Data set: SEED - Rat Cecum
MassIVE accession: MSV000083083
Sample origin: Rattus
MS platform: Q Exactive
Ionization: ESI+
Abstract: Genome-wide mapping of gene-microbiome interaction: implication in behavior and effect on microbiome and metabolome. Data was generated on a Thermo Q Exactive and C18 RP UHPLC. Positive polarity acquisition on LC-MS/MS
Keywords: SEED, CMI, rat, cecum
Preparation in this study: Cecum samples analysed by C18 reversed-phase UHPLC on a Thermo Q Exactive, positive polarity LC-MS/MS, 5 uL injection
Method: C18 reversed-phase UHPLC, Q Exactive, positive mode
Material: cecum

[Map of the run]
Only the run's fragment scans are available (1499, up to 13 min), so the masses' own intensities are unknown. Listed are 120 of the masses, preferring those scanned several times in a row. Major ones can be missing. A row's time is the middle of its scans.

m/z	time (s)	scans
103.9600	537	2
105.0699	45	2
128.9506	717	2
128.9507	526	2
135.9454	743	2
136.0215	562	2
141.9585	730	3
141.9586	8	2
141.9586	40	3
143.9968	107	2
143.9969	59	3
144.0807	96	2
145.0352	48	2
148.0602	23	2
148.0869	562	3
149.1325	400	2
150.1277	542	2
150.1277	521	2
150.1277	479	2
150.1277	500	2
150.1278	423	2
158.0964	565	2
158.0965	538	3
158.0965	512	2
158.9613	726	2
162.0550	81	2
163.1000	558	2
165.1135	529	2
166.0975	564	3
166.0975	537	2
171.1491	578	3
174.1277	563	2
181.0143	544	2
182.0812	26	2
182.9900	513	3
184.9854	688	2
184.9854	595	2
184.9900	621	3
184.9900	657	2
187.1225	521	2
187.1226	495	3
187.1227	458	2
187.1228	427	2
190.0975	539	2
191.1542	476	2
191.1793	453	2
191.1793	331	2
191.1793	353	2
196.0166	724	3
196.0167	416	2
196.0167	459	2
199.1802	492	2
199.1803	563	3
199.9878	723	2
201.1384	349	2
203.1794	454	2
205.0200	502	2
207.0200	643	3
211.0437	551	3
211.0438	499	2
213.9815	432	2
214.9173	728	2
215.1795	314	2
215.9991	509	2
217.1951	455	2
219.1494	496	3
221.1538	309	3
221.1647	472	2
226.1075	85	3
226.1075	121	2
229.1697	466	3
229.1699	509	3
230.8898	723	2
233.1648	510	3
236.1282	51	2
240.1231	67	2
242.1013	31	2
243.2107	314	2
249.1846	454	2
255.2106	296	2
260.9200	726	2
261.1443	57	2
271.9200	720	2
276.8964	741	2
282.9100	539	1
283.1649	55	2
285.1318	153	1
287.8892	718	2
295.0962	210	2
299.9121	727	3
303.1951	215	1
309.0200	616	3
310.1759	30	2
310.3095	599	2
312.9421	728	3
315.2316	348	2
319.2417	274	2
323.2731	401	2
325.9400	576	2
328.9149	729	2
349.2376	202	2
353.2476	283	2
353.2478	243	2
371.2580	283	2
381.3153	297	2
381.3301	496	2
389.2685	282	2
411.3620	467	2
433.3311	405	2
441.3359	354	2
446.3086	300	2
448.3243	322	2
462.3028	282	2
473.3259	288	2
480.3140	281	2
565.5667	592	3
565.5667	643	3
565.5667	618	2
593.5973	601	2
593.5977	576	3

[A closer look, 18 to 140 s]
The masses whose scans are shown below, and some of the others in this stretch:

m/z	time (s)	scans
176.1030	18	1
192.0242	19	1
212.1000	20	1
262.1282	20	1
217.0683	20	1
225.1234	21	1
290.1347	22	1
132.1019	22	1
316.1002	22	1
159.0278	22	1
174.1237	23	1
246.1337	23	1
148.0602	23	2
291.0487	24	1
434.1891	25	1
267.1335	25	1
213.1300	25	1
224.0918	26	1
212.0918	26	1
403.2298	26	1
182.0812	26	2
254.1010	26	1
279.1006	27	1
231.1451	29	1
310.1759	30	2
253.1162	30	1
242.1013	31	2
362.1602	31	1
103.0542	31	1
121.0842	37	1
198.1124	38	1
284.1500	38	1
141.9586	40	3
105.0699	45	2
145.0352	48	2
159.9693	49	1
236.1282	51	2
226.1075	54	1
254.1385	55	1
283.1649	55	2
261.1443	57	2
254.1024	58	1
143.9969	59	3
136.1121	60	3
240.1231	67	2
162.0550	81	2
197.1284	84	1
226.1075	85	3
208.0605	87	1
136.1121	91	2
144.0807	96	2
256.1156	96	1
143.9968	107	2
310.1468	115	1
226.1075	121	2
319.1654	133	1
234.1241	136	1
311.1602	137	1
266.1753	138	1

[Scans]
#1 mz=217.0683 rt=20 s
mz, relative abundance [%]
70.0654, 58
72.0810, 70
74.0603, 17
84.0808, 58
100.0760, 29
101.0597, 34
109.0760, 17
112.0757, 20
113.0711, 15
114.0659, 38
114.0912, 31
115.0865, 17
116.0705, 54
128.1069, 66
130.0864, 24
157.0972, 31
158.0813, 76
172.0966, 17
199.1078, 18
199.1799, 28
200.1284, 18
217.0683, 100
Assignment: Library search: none. No confident formula. Small ions: 114.0659 C4H8N3O+, 112.0757 C6H10NO+, 101.0597 C5H9O2+, 74.0603 C3H8NO+, 70.0654 C4H8N+.

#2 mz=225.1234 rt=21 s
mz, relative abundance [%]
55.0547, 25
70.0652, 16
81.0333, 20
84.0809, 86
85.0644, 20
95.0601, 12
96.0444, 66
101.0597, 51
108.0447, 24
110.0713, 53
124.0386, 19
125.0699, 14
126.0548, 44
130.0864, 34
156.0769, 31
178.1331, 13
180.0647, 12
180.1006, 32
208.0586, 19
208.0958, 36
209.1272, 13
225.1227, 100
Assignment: Fragment formulas: 126.0548 C6H8NO2+, 101.0597 C5H9O2+, 96.0444 C5H6NO+, 84.0809 C5H10N+. Ion C11H17N2O3+, likely [M+H]+ of C11H16N2O3; structure open. Likely class: Carboxylic acids and derivatives.
Ranked candidates for C11H16N2O3 [M+H]+: NC(CCCCN=Cc1ccco1)C(=O)O (in silico): 0.17 | 6-amino-2-(2-methylidene-5-oxopyrrol-1-yl)hexanoic acid, C=C1C=CC(=O)N1C(CCCCN)C(=O)O: 0.04 | none of these: 0.79

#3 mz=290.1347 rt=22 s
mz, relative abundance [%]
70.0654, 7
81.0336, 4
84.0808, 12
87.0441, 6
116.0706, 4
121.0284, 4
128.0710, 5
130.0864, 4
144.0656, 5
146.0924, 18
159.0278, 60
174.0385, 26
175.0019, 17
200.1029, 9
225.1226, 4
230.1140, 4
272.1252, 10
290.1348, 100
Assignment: Best ion formula, uncertain: C11H20N3O6+. A better scan would help confirm this.

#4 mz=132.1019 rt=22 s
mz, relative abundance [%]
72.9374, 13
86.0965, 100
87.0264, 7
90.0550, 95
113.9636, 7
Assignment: Ion C6H14NO2+, likely [M+H]+ of C6H13NO2; structure open. Likely class: Carboxylic acids and derivatives. A better scan would help confirm this.
Ranked candidates for C6H13NO2 [M+H]+: 2-(propan-2-ylamino)propanoic acid, CC(C)NC(C)C(=O)O: 0.23 | Leucine, CC(C)CC(N)C(=O)O: 0.07 | none of these: 0.70

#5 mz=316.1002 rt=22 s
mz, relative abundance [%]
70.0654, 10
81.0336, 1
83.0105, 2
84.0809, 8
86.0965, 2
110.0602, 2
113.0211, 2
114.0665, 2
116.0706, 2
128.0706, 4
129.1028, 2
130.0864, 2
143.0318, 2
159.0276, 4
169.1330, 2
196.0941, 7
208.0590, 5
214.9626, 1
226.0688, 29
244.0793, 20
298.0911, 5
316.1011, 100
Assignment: [M+Na]+ of C11H19NO8, probably N-Acetylmuramic Acid, CC(=O)NC1C(O)OC(CO)C(O)C1OC(C)C(=O)O. Likely class: Organooxygen compounds.
Ranked candidates for C11H19NO8 [M+Na]+: N-Acetylmuramic Acid, CC(=O)NC1C(O)OC(CO)C(O)C1OC(C)C(=O)O: 0.90 | none of these: 0.10

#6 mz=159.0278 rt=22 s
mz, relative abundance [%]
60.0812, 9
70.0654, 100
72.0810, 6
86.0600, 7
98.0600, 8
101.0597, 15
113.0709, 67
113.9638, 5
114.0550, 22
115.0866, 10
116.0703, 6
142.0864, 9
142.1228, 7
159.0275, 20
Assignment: The ion is C5H4N4NaO+. Possibly formed in the source. Much of the strong signal is not assigned to this ion.

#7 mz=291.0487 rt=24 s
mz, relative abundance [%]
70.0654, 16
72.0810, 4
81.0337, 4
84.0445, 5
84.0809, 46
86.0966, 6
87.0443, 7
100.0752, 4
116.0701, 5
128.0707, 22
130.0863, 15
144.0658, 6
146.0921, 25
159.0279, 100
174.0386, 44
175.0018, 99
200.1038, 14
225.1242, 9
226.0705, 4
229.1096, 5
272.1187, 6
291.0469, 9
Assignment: Peaks explained: 128.0707 C6H10NO2+, 84.0809 C5H10N+, 70.0654 C4H8N+. [M+K]+ of C10H12N4O4; best candidate, uncertain: Deoxyinosine, O=c1[nH]cnc2c1ncn2C1CC(O)C(CO)O1.
Ranked candidates for C10H12N4O4 [M+K]+: Deoxyinosine, O=c1[nH]cnc2c1ncn2C1CC(O)C(CO)O1: 0.61 | none of these: 0.39

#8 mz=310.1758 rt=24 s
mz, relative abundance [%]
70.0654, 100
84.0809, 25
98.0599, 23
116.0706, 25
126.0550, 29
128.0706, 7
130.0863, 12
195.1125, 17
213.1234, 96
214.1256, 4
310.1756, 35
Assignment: Fragment formulas: 213.1234 C10H17N2O3+, 70.0654 C4H8N+. [M+H]+ of C15H23N3O4; probably Pro-Pro-Pro, O=C(O)C1CCCN1C(=O)C1CCCN1C(=O)C1CCCN1 or a near isomer. Likely class: Polypeptides.

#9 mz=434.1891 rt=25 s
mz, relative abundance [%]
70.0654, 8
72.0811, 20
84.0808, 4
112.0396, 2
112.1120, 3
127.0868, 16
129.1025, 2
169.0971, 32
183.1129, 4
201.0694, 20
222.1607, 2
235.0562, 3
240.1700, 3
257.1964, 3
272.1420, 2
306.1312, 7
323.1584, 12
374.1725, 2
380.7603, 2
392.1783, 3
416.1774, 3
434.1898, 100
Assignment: Assigned product ions: 169.0971 C8H13N2O2+, 72.0811 C4H10N+. Ion C17H32N5O4S2+, likely [M+H]+ of C17H31N5O4S2; structure open. Likely class: Carboxylic acids and derivatives.

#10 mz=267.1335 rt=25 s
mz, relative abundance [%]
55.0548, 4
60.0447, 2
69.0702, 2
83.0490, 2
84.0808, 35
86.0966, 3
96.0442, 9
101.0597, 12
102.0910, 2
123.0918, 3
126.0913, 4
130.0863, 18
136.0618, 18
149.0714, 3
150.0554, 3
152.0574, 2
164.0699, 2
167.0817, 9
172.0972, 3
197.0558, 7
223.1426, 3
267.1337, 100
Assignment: Best ion formula, uncertain: C13H19N2O4+. Another ion of the same compound would help confirm this.

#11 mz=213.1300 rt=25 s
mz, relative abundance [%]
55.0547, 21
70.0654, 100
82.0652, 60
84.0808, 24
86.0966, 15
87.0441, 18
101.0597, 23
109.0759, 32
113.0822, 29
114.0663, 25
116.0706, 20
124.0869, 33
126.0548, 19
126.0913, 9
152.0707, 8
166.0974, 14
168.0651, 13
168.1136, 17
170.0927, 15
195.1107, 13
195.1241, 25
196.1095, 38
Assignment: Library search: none. No confident formula. Small ions: 55.0547 C4H7+.

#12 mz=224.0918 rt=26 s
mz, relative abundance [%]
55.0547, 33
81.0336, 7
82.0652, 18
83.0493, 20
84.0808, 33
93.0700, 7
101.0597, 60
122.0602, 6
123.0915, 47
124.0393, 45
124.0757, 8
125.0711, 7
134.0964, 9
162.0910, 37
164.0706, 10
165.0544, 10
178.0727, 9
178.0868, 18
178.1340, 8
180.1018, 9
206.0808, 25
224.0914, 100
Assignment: Best ion formula, uncertain: C11H14NO4+.

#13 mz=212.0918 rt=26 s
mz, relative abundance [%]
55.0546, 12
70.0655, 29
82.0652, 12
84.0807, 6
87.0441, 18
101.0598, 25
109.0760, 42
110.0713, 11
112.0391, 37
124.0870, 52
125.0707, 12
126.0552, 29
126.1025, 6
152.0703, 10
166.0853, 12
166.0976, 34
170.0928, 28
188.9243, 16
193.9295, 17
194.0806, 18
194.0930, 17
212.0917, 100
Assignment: The ion is C10H14NO4+. A better scan would help confirm this.
Ranked candidates for C10H13NO4 [M+H]+: 4-[2-formyl-5-(hydroxymethyl)pyrrol-1-yl]butanoic acid, O=Cc1ccc(CO)n1CCCC(=O)O: 0.13 | none of these: 0.87

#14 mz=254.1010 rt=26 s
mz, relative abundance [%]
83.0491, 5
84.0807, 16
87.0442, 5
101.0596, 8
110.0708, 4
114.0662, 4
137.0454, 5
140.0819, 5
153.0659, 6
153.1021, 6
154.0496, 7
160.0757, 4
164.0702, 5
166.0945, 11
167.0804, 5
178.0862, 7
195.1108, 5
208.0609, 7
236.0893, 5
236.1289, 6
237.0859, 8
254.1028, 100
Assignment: Best ion formula, uncertain: C12H16NO5+.

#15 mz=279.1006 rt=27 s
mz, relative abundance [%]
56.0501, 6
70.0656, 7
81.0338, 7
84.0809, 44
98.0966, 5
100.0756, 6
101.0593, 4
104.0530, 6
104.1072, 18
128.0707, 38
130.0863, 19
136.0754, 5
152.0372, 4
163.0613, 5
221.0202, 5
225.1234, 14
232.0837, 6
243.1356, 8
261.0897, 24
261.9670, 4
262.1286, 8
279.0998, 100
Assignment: Ion C10H19N2O5S+, likely [M+H]+ of C10H18N2O5S; structure open. Likely class: Carboxylic acids and derivatives. A better scan would help confirm this.
Ranked candidates for C10H18N2O5S [M+H]+: gamma-Glutamylmethionine, CSCCC(NC(=O)CCC(N)C(=O)O)C(=O)O: 0.17 | Met-Glu, CSCCC(N)C(=O)NC(CCC(=O)O)C(=O)O: 0.13 | none of these: 0.70

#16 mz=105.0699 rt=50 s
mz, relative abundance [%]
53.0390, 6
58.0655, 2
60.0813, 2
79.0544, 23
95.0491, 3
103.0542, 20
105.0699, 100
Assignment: Peaks explained: 79.0544 C6H7+, 53.0390 C4H5+. The ion is C8H9+.

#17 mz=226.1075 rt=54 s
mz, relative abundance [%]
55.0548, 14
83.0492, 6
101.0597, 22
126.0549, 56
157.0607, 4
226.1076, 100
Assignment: Assigned ions: 126.0549 C6H8NO2+, 101.0597 C5H9O2+, 55.0548 C4H7+. Best ion formula, uncertain: C11H16NO4+.
Ranked candidates for C11H15NO4 [M+H]+: 5-(3-hydroxy-2-methyl-4-oxo-1-pyridinyl)pentanoic acid, Cc1c(O)c(=O)ccn1CCCCC(=O)O: 0.35 | none of these: 0.65

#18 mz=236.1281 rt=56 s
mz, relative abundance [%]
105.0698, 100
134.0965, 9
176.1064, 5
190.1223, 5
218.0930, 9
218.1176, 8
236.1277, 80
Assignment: Fragments: 218.1176 C13H16NO2+, 190.1223 C12H16NO+, 176.1064 C11H14NO+, 105.0698 C8H9+. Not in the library, but it fragments like a known compound (CC(O)C(NCCc1ccccc1)C(=O)O) offset by +12.0000 = +C. 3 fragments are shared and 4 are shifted. That gives C13H17NO3 ([M+H]+). Treat the relationship as a lead only.

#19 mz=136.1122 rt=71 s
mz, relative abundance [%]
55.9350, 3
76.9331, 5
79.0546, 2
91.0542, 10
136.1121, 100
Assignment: Fragments: 91.0542 C7H7+, 79.0546 C6H7+. The ion is C9H14N+.

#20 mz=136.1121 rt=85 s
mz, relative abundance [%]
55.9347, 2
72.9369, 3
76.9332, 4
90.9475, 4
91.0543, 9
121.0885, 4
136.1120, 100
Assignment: The ion is C9H14N+.

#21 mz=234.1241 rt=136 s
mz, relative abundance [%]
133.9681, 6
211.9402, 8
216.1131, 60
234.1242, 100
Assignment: Best ion formula, uncertain: C12H16N3O2+.

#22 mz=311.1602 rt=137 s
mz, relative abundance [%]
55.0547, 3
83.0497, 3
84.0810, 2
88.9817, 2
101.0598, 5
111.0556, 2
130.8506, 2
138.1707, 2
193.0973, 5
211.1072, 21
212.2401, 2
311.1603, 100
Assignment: Ion C15H23N2O5+, likely [M+H]+ of C15H22N2O5; structure open. A better scan would help confirm this.

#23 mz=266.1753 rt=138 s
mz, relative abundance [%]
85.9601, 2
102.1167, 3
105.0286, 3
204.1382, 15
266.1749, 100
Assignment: Ion C15H24NO3+, likely [M+H]+ of C15H23NO3; structure open.

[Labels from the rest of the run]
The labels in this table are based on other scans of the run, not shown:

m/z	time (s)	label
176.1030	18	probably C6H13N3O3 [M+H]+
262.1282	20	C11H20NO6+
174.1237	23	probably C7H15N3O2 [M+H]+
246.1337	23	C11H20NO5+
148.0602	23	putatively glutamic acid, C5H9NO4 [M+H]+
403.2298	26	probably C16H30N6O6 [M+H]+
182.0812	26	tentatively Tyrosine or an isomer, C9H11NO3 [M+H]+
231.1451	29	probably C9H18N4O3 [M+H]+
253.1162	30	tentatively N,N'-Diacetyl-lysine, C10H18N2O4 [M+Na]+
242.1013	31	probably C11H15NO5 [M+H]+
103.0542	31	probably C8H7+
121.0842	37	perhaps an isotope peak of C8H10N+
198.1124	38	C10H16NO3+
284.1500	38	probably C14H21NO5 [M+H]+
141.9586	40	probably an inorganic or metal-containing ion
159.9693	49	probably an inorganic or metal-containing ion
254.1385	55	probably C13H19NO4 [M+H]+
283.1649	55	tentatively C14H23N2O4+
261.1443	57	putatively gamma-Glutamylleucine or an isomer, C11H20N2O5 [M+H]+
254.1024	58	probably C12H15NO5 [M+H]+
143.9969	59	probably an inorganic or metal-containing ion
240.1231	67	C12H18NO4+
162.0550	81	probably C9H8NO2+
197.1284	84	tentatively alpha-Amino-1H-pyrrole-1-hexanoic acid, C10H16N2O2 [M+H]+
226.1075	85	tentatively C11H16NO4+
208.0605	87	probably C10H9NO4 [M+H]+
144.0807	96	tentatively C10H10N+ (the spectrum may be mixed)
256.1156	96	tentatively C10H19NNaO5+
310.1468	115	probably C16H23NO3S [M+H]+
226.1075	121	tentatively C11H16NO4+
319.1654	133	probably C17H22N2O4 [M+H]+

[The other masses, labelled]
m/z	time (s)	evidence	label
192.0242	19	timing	probably [M+2Na-H]+ of the molecule that gives 148.0602 (putatively glutamic acid)
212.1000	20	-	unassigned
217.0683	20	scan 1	unassigned
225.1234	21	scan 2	probably C11H16N2O3 [M+H]+
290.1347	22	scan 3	tentatively C11H20N3O6+
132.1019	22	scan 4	probably C6H13NO2 [M+H]+
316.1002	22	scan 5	likely N-Acetylmuramic Acid, C11H19NO8 [M+Na]+
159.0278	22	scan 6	probably C5H4N4NaO+ (the spectrum may be mixed)
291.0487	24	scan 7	tentatively Deoxyinosine, C10H12N4O4 [M+K]+
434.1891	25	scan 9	probably C17H31N5O4S2 [M+H]+
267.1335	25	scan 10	tentatively C13H19N2O4+
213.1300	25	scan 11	unassigned
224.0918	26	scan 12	tentatively C11H14NO4+
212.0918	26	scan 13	probably C10H14NO4+
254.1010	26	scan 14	tentatively C12H16NO5+
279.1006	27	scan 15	probably C10H18N2O5S [M+H]+
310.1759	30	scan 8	likely Pro-Pro-Pro or an isomer, C15H23N3O4 [M+H]+
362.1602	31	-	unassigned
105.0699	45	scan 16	C8H9+
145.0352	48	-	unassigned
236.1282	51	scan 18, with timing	probably [M+H-H2O]+ of the molecule that gives 254.1385 (C13H19NO4)
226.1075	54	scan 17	tentatively C11H16NO4+
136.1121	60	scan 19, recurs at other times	C9H14N+ (perhaps background, or a peak's tail)
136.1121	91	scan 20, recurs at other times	C9H14N+ (perhaps background, or a peak's tail)
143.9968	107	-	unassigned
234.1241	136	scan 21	tentatively C12H16N3O2+
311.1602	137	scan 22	probably C15H22N2O5 [M+H]+
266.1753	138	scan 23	probably C15H23NO3 [M+H]+

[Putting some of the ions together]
- At 23 s, 2 masses probably come from one molecule, putatively glutamic acid (C5H9NO4): 148.0602 [M+H]+ and 192.0242 [M+2Na-H]+.
- At 55 s, 2 masses probably come from one molecule, C13H19NO4: 254.1385 [M+H]+ and 236.1282 [M+H-H2O]+.